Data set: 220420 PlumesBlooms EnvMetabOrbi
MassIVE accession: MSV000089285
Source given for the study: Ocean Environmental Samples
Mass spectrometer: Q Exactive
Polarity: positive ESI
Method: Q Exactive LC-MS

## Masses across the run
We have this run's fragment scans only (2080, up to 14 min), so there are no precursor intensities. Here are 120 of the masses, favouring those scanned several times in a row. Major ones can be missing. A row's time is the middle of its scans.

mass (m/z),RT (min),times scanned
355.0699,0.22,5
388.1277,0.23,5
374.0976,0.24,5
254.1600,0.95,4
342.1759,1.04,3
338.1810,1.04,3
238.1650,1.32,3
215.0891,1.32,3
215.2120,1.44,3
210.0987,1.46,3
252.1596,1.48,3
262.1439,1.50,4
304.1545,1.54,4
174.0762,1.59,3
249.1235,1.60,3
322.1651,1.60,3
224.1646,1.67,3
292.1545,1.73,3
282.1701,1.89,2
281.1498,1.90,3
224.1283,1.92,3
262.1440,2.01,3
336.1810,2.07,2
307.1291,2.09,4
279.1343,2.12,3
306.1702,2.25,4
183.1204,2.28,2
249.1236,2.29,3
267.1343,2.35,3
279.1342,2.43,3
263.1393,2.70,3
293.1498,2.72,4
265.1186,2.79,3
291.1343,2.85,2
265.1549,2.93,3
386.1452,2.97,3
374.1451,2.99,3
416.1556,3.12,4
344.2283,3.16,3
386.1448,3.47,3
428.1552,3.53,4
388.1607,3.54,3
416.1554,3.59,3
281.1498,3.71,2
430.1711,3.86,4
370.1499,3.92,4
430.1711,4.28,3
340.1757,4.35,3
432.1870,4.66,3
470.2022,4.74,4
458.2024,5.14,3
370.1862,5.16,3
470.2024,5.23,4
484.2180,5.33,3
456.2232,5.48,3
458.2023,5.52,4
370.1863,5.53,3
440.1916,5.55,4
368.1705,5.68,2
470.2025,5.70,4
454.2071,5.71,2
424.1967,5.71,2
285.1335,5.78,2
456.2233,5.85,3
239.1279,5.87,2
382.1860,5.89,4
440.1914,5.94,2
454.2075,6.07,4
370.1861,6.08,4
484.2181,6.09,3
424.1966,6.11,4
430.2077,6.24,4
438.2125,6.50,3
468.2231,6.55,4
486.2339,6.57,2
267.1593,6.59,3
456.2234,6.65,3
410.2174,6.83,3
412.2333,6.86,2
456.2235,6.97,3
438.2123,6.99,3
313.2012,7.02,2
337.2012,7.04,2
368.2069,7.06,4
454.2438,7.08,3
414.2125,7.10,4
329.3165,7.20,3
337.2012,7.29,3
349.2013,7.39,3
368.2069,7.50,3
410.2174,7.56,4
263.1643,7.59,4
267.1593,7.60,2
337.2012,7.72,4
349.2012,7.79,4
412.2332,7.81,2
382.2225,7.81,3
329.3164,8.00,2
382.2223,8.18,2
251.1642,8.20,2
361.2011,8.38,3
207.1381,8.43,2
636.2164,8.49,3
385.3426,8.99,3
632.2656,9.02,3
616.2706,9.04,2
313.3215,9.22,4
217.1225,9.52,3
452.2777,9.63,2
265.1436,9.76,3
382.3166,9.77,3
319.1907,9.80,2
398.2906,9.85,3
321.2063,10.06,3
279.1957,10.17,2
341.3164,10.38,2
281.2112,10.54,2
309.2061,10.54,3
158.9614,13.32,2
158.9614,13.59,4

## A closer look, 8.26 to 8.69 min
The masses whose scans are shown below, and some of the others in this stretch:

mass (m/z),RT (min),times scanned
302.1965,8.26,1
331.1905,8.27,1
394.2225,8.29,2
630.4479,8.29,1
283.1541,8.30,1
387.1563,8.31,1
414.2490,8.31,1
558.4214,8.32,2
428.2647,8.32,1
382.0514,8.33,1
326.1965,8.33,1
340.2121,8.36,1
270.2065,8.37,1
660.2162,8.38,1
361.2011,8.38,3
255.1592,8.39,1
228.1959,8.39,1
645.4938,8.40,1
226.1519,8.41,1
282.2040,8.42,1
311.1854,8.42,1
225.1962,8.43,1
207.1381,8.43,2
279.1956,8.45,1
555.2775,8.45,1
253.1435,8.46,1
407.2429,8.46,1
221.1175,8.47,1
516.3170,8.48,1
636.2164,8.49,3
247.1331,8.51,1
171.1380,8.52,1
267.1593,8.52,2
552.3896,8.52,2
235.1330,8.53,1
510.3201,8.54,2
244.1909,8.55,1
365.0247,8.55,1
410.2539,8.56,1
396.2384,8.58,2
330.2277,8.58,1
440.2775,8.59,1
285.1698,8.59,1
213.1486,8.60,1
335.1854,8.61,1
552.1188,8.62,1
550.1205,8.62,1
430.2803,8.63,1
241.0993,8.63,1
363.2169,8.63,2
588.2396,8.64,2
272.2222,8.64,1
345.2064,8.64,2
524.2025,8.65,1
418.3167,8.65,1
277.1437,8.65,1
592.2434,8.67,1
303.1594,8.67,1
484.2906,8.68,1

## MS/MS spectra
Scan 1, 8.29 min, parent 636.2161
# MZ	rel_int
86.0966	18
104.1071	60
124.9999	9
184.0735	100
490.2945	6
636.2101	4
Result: Fragments with one fitting formula: 104.1071 C5H14NO+, 86.0966 C5H12N+. Possible markers: 104.1071 (choline).

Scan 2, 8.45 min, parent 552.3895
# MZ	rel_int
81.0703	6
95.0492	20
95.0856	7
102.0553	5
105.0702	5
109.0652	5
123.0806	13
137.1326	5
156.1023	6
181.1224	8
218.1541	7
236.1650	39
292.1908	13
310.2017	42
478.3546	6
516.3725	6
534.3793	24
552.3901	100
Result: The ion is C31H54NO7+.
Fragment ions: 81.0703: C6H9+ | 95.0492: C6H7O+ | 95.0856: C7H11+ | 102.0553: C4H8NO2+ | 105.0702: C8H9+ | 109.0652: C7H9O+ | 123.0806: C8H11O+ | 137.1326: C10H17+ | 156.1023: C8H14NO2+ | 181.1224: C11H17O2+ | 218.1541: C14H20NO+ | 236.1650: C14H22NO2+ | 292.1908: C17H26NO3+ | 310.2017: C17H28NO4+ | 478.3546: C28H48NO5+ loss of C3H6O2 | 534.3793: C31H52NO6+ loss of H2O | 552.3901: precursor

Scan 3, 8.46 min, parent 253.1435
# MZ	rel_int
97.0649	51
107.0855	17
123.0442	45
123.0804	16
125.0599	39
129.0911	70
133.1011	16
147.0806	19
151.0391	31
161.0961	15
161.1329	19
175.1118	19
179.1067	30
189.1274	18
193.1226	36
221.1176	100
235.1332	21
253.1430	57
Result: The ion is C14H21O4+.
Fragment ions: 97.0649: C6H9O+ | 107.0855: C8H11+ | 123.0442: C7H7O2+ | 123.0804: C8H11O+ | 125.0599: C7H9O2+ | 129.0911: C7H13O2+ | 133.1011: C10H13+ | 147.0806: C10H11O+ | 151.0391: C8H7O3+ | 161.0961: C11H13O+ loss of C3H8O3 | 161.1329: C12H17+ loss of C2H4O4 | 175.1118: C12H15O+ loss of C2H6O3 | 179.1067: C11H15O2+ loss of C3H6O2 | 189.1274: C13H17O+ loss of CH2O2 + H2O | 193.1226: C12H17O2+ loss of C2H4O2 | 221.1176: C13H17O3+ loss of CH4O | 235.1332: C14H19O3+ loss of H2O | 253.1430: precursor

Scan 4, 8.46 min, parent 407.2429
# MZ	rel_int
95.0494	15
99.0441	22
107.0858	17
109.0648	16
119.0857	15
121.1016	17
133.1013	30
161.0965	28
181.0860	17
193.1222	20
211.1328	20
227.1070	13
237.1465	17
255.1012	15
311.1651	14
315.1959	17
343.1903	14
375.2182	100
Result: Likely formula C23H34O6 ([M+H]+, ion C23H35O6+).
Fragment ions: 95.0494: C6H7O+ | 99.0441: C5H7O2+ | 107.0858: C8H11+ | 109.0648: C7H9O+ | 119.0857: C9H11+ | 121.1016: C9H13+ | 133.1013: C10H13+ | 161.0965: C11H13O+ | 181.0860: C10H13O3+ | 193.1222: C12H17O2+ | 211.1328: C12H19O3+ | 311.1651: C20H23O3+ | 315.1959: C20H27O3+ loss of C3H8O3 | 343.1903: C21H27O4+

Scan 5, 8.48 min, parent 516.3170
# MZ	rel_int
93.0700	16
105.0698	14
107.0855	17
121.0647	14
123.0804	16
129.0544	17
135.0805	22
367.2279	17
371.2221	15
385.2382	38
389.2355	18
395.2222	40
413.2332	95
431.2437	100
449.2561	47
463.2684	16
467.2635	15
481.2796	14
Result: Likely formula C26H42O9 ([M+NH4]+, ion C26H46NO9+).
Fragment ions: 93.0700: C7H9+ | 105.0698: C8H9+ | 107.0855: C8H11+ | 121.0647: C8H9O+ | 123.0804: C8H11O+ | 129.0544: C6H9O3+ | 135.0805: C9H11O+ | 367.2279: C24H31O3+ | 371.2221: C23H31O4+ | 385.2382: C24H33O4+ | 413.2332: C25H33O5+ | 431.2437: C25H35O6+ | 463.2684: C26H39O7+ loss of 2 H2O + NH3 | 467.2635: C25H39O8+ | 481.2796: C26H41O8+ loss of H2O + NH3

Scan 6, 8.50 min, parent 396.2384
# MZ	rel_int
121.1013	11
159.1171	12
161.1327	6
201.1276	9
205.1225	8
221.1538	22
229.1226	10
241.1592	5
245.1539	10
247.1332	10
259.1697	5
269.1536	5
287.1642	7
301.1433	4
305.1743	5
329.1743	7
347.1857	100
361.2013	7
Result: Likely formula C21H30O6 ([M+NH4]+, ion C21H34NO6+).
Fragment ions: 121.1013: C9H13+ | 159.1171: C12H15+ | 161.1327: C12H17+ | 201.1276: C14H17O+ | 205.1225: C13H17O2+ | 221.1538: C14H21O2+ | 245.1539: C16H21O2+ | 247.1332: C15H19O3+ | 259.1697: C17H23O2+ | 269.1536: C18H21O2+ | 287.1642: C18H23O3+ | 301.1433: C18H21O4+ | 305.1743: C18H25O4+ loss of C3H9NO2 | 329.1743: C20H25O4+ | 347.1857: C20H27O5+ | 361.2013: C21H29O5+ loss of H2O + NH3

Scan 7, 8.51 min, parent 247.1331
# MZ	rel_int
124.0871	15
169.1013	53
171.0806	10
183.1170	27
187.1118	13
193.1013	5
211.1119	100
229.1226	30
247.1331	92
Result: The ion is C15H19O3+.
Fragment ions: 169.1013: C13H13+ loss of C2H6O3 | 171.0806: C12H11O+ loss of C3H8O2 | 183.1170: C14H15+ loss of CH2O2 + H2O | 187.1118: C13H15O+ loss of C2H4O2 | 193.1013: C15H13+ loss of 3 H2O | 211.1119: C15H15O+ loss of 2 H2O | 229.1226: C15H17O2+ loss of H2O | 247.1331: precursor

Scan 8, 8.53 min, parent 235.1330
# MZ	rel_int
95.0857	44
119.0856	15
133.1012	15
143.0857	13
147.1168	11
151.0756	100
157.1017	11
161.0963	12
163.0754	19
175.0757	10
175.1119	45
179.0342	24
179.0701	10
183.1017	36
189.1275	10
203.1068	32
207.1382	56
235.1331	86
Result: The ion is C14H19O3+.
Fragment ions: 95.0857: C7H11+ | 119.0856: C9H11+ | 133.1012: C10H13+ | 143.0857: C11H11+ loss of C3H8O3 | 147.1168: C11H15+ loss of C3H4O3 | 151.0756: C9H11O2+ loss of C5H8O | 157.1017: C12H13+ loss of C2H6O3 | 161.0963: C11H13O+ loss of C3H6O2 | 163.0754: C10H11O2+ loss of C4H8O | 175.0757: C11H11O2+ loss of C3H8O | 175.1119: C12H15O+ loss of C2H4O2 | 179.0701: C10H11O3+ loss of C4H8 | 183.1017: C10H15O3+ loss of C4H4 | 189.1275: C13H17O+ loss of CH2O2 | 203.1068: C13H15O2+ loss of CH4O | 207.1382: C13H19O2+ loss of CO | 235.1331: precursor

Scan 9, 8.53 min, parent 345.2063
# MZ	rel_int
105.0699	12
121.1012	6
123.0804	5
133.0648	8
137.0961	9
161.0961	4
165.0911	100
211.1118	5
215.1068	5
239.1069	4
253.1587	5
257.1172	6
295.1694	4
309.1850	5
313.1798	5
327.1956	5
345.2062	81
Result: The ion is C21H29O4+.
Fragment ions: 105.0699: C8H9+ | 121.1012: C9H13+ | 123.0804: C8H11O+ | 133.0648: C9H9O+ | 137.0961: C9H13O+ | 161.0961: C11H13O+ | 165.0911: C10H13O2+ | 211.1118: C15H15O+ | 215.1068: C14H15O2+ | 253.1587: C18H21O+ loss of C3H8O3 | 257.1172: C16H17O3+ loss of C5H12O | 295.1694: C20H23O2+ | 309.1850: C21H25O2+ loss of 2 H2O | 313.1798: C20H25O3+ loss of CH4O | 327.1956: C21H27O3+ loss of H2O | 345.2062: precursor

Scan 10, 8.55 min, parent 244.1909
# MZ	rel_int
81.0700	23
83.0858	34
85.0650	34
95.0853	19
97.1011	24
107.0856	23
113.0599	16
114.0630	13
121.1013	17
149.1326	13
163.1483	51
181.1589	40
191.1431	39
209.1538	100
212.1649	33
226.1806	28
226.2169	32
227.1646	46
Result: The ion is C13H26NO3+.
Fragment ions: 81.0700: C6H9+ | 83.0858: C6H11+ | 85.0650: C5H9O+ | 95.0853: C7H11+ | 97.1011: C7H13+ | 107.0856: C8H11+ | 113.0599: C6H9O2+ | 121.1013: C9H13+ | 149.1326: C11H17+ | 163.1483: C12H19+ | 181.1589: C12H21O+ loss of CH5NO2 | 191.1431: C13H19O+ loss of 2 H2O + NH3 | 209.1538: C13H21O2+ loss of H2O + NH3 | 212.1649: C12H22NO2+ loss of CH4O | 226.1806: C13H24NO2+ loss of H2O | 227.1646: C13H23O3+ loss of NH3

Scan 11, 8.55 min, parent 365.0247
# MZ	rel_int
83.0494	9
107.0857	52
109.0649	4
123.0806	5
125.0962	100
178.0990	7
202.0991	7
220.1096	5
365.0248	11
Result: Fragments with one fitting formula: 125.0962 C8H13O+, 107.0857 C8H11+, 83.0494 C5H7O+. Formula candidates: C14H14BrN4O3+ 0.30.

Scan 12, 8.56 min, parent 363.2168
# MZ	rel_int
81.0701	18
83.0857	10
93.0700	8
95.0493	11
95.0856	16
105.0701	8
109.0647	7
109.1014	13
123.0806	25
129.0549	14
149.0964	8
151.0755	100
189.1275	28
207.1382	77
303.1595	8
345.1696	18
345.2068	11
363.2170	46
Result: The ion is C21H31O5+.
Fragment ions: 81.0701: C6H9+ | 83.0857: C6H11+ | 93.0700: C7H9+ | 95.0493: C6H7O+ | 95.0856: C7H11+ | 105.0701: C8H9+ | 109.0647: C7H9O+ | 109.1014: C8H13+ | 123.0806: C8H11O+ | 129.0549: C6H9O3+ | 149.0964: C10H13O+ | 151.0755: C9H11O2+ | 189.1275: C13H17O+ | 207.1382: C13H19O2+ | 303.1595: C18H23O4+ loss of C3H8O | 345.2068: C21H29O4+ loss of H2O | 363.2170: precursor

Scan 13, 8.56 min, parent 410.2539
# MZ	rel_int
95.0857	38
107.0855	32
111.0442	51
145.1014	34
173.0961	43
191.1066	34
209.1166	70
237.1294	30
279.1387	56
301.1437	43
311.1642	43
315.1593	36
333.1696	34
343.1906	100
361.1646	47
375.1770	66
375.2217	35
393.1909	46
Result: Likely formula C22H32O6 ([M+NH4]+, ion C22H36NO6+).
Fragment ions: 95.0857: C7H11+ | 107.0855: C8H11+ | 111.0442: C6H7O2+ | 145.1014: C11H13+ | 173.0961: C12H13O+ | 191.1066: C12H15O2+ | 209.1166: C12H17O3+ | 279.1387: C19H19O2+ | 311.1642: C20H23O3+ | 315.1593: C19H23O4+ | 333.1696: C19H25O5+ | 343.1906: C21H27O4+

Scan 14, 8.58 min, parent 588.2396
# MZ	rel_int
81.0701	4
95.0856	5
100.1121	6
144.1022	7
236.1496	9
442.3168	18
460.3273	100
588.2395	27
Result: Fragments with one fitting formula: 144.1022 C7H14NO2+, 100.1121 C6H14N+, 95.0856 C7H11+.

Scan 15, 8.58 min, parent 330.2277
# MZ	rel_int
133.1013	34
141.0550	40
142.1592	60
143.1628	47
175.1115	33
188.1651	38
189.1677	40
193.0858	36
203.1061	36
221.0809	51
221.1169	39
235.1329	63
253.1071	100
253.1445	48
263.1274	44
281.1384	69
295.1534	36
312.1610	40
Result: Best ion formula, uncertain: C17H32NO5+.
Fragment ions: 133.1013: C10H13+ | 141.0550: C7H9O3+ | 175.1115: C12H15O+ | 188.1651: C10H22NO2+ | 235.1329: C14H19O3+ | 253.1445: C14H21O4+

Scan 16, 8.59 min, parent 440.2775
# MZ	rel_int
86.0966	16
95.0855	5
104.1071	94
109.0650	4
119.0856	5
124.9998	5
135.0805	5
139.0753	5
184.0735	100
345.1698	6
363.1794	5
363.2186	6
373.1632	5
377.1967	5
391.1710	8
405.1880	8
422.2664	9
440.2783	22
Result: lysophosphatidylcholine; LPC 12:0; C20H42NO7P; [M+H]+. Branching and the place of the chain on the backbone are not determined.
Fragment ions: 86.0966: C5H12N+ | 95.0855: C7H11+ | 104.1071: C5H14NO+ | 109.0650: C7H9O+ | 119.0856: C9H11+ | 124.9998: C2H6O4P+ | 135.0805: C9H11O+ | 139.0753: C8H11O2+ | 184.0735: C5H15NO4P+ | 422.2664: C20H41NO6P+ loss of H2O | 440.2783: precursor

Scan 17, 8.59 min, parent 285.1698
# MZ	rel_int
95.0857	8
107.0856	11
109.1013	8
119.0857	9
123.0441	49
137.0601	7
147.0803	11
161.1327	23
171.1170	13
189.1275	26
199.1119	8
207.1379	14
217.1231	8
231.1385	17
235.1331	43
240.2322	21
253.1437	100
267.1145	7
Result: Likely formula C15H24O5 ([M+H]+, ion C15H25O5+).
Fragment ions: 95.0857: C7H11+ | 107.0856: C8H11+ | 109.1013: C8H13+ | 119.0857: C9H11+ | 123.0441: C7H7O2+ | 137.0601: C8H9O2+ | 147.0803: C10H11O+ | 161.1327: C12H17+ | 171.1170: C13H15+ | 189.1275: C13H17O+ | 199.1119: C14H15O+ | 207.1379: C13H19O2+ loss of C2H6O3 | 217.1231: C14H17O2+ | 231.1385: C15H19O2+ loss of 3 H2O | 235.1331: C14H19O3+ | 253.1437: C14H21O4+ loss of CH4O

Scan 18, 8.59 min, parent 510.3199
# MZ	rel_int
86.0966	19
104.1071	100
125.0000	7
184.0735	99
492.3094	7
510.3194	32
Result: Tentatively the lipid LPC 16:1;O (C24H48NO8P, [M+H]+).
Fragment ions: 86.0966: C5H12N+ | 104.1071: C5H14NO+ | 125.0000: C2H6O4P+ | 184.0735: C5H15NO4P+ | 492.3094: C24H47NO7P+ loss of H2O | 510.3194: precursor

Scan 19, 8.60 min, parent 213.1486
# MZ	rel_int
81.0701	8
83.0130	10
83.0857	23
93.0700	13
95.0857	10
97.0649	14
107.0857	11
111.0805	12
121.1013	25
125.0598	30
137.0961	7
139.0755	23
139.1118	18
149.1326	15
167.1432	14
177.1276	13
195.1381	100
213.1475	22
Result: Likely formula C12H20O3 ([M+H]+, ion C12H21O3+).
Fragment ions: 81.0701: C6H9+ | 83.0130: C4H3O2+ | 83.0857: C6H11+ | 93.0700: C7H9+ | 95.0857: C7H11+ | 97.0649: C6H9O+ | 107.0857: C8H11+ | 111.0805: C7H11O+ | 121.1013: C9H13+ loss of C3H8O3 | 125.0598: C7H9O2+ loss of C5H12O | 137.0961: C9H13O+ loss of C3H8O2 | 139.0755: C8H11O2+ loss of C4H10O | 139.1118: C9H15O+ loss of C3H6O2 | 149.1326: C11H17+ loss of CH2O2 + H2O | 167.1432: C11H19O+ loss of CH2O2 | 177.1276: C12H17O+ loss of 2 H2O | 195.1381: C12H19O2+ loss of H2O | 213.1475: precursor

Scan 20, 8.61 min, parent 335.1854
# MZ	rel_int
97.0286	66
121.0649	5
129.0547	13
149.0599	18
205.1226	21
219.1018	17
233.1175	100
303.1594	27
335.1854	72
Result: The ion is C19H27O5+.
Fragment ions: 97.0286: C5H5O2+ | 121.0649: C8H9O+ | 129.0547: C6H9O3+ | 149.0599: C9H9O2+ | 205.1226: C13H17O2+ | 219.1018: C13H15O3+ | 233.1175: C14H17O3+ | 303.1594: C18H23O4+ loss of CH4O | 335.1854: precursor

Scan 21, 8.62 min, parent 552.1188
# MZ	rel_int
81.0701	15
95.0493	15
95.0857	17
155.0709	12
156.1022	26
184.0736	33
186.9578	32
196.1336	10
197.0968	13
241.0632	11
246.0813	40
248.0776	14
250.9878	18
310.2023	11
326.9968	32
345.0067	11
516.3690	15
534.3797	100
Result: Fragments with one fitting formula: 156.1022 C8H14NO2+, 95.0857 C7H11+, 95.0493 C6H7O+, 81.0701 C6H9+.

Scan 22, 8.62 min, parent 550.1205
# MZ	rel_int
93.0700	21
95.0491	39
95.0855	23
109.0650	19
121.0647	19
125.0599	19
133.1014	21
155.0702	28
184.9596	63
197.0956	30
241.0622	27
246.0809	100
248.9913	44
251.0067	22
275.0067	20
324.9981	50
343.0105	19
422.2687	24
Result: Fragments with one fitting formula: 155.0702 C8H11O3+, 133.1014 C10H13+, 125.0599 C7H9O2+, 121.0647 C8H9O+, 109.0650 C7H9O+, 95.0855 C7H11+, 95.0491 C6H7O+, 93.0700 C7H9+.

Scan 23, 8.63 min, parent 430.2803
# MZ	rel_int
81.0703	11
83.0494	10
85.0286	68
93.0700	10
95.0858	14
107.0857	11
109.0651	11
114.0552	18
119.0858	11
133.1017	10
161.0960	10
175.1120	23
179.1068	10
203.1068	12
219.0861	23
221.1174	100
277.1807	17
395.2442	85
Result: The ion is C22H40NO7+.
Fragment ions: 81.0703: C6H9+ | 83.0494: C5H7O+ | 85.0286: C4H5O2+ | 93.0700: C7H9+ | 95.0858: C7H11+ | 107.0857: C8H11+ | 109.0651: C7H9O+ | 119.0858: C9H11+ | 133.1017: C10H13+ | 161.0960: C11H13O+ | 175.1120: C12H15O+ | 179.1068: C11H15O2+ | 203.1068: C13H15O2+ | 219.0861: C9H15O6+ | 221.1174: C13H17O3+ | 395.2442: C22H35O6+ loss of H2O + NH3

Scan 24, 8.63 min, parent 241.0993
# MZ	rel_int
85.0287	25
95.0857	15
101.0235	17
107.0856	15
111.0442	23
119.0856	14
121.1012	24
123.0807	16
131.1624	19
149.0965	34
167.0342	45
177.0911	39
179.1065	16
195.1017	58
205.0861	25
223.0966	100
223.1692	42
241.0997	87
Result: Fragments with one fitting formula: 149.0965 C10H13O+, 123.0807 C8H11O+, 121.1012 C9H13+, 119.0856 C9H11+, 111.0442 C6H7O2+, 107.0856 C8H11+, 95.0857 C7H11+, 85.0287 C4H5O2+.

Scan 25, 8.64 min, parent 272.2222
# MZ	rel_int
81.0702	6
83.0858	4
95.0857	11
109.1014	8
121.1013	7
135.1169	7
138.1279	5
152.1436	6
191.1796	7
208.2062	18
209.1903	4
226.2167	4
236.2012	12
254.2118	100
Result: Likely formula C15H29NO3 ([M+H]+, ion C15H30NO3+).
Fragment ions: 81.0702: C6H9+ | 83.0858: C6H11+ | 95.0857: C7H11+ | 109.1014: C8H13+ | 121.1013: C9H13+ | 135.1169: C10H15+ | 138.1279: C9H16N+ | 152.1436: C10H18N+ | 191.1796: C14H23+ | 208.2062: C14H26N+ loss of CH2O2 + H2O | 209.1903: C14H25O+ loss of CH5NO2 | 226.2167: C14H28NO+ loss of CH2O2 | 236.2012: C15H26NO+ loss of 2 H2O | 254.2118: C15H28NO2+ loss of H2O
Structure candidates for C15H29NO3 [M+H]+, most likely first: 15-amino-15-oxopentadecanoic acid, NC(=O)CCCCCCCCCCCCCC(=O)O (in silico), p=16% | something else, p=84%

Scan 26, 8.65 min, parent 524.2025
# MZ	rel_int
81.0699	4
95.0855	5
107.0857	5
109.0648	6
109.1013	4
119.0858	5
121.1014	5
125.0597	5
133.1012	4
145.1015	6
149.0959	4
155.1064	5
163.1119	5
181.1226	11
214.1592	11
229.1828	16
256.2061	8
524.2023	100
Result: Fragments with one fitting formula: 163.1119 C11H15O+, 155.1064 C9H15O2+, 149.0959 C10H13O+, 145.1015 C11H13+, 133.1012 C10H13+, 125.0597 C7H9O2+, 121.1014 C9H13+, 119.0858 C9H11+, 109.1013 C8H13+, 109.0648 C7H9O+, 107.0857 C8H11+, 95.0855 C7H11+, 81.0699 C6H9+. Formula candidates: C27H30N3O8+ 0.29.

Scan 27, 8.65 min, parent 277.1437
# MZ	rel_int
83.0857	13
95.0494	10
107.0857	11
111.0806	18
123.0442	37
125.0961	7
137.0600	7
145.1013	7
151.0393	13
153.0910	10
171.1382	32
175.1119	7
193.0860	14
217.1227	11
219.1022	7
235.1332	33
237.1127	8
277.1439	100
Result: The ion is C16H21O4+.
Fragment ions: 83.0857: C6H11+ | 95.0494: C6H7O+ | 107.0857: C8H11+ | 111.0806: C7H11O+ | 123.0442: C7H7O2+ | 125.0961: C8H13O+ | 137.0600: C8H9O2+ | 145.1013: C11H13+ | 151.0393: C8H7O3+ | 153.0910: C9H13O2+ | 175.1119: C12H15O+ | 193.0860: C11H13O3+ loss of C5H8O | 217.1227: C14H17O2+ loss of C2H4O2 | 219.1022: C13H15O3+ loss of C3H6O | 235.1332: C14H19O3+ loss of C2H2O | 237.1127: C13H17O4+ loss of C3H4 | 277.1439: precursor

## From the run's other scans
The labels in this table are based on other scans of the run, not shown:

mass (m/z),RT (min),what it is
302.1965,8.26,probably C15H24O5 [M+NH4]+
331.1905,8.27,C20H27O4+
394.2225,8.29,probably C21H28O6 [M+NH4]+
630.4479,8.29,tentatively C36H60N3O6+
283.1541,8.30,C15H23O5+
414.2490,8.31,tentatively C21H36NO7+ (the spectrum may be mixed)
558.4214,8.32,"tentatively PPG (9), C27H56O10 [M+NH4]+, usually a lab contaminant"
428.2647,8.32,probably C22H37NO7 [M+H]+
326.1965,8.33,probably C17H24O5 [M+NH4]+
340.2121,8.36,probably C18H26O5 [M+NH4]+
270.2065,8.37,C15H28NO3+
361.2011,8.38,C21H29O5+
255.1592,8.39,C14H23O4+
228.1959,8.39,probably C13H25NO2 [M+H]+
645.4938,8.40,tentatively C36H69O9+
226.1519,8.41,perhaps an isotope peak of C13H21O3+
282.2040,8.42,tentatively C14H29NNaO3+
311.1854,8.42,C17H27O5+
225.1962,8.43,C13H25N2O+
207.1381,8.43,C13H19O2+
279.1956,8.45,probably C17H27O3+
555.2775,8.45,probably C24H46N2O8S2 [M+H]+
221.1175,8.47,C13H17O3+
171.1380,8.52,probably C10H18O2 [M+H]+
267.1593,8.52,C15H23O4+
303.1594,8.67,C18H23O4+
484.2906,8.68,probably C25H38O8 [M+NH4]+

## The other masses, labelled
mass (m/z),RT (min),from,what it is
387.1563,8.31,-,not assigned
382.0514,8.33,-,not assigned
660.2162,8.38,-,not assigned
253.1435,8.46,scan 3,C14H21O4+
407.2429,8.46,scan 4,probably C23H34O6 [M+H]+
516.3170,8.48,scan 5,probably C26H42O9 [M+NH4]+
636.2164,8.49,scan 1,not assigned
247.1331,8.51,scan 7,C15H19O3+
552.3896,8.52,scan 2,C31H54NO7+
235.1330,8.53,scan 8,C14H19O3+
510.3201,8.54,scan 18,"tentatively LPC 16:1;O, C24H48NO8P [M+H]+"
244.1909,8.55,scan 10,C13H26NO3+
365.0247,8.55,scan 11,not assigned
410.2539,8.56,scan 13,probably C22H32O6 [M+NH4]+
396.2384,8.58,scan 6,probably C21H30O6 [M+NH4]+
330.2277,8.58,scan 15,tentatively C17H32NO5+
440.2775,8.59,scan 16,"LPC 12:0, C20H42NO7P [M+H]+"
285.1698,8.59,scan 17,probably C15H24O5 [M+H]+
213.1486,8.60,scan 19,probably C12H20O3 [M+H]+
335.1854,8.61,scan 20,C19H27O5+
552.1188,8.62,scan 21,not assigned
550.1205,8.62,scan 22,not assigned
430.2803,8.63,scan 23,C22H40NO7+
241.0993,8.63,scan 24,not assigned
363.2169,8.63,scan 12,C21H31O5+
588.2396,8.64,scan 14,not assigned
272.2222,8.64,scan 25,probably C15H29NO3 [M+H]+
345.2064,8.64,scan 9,C21H29O4+
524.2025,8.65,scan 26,not assigned
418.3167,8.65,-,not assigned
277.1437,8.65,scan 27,C16H21O4+
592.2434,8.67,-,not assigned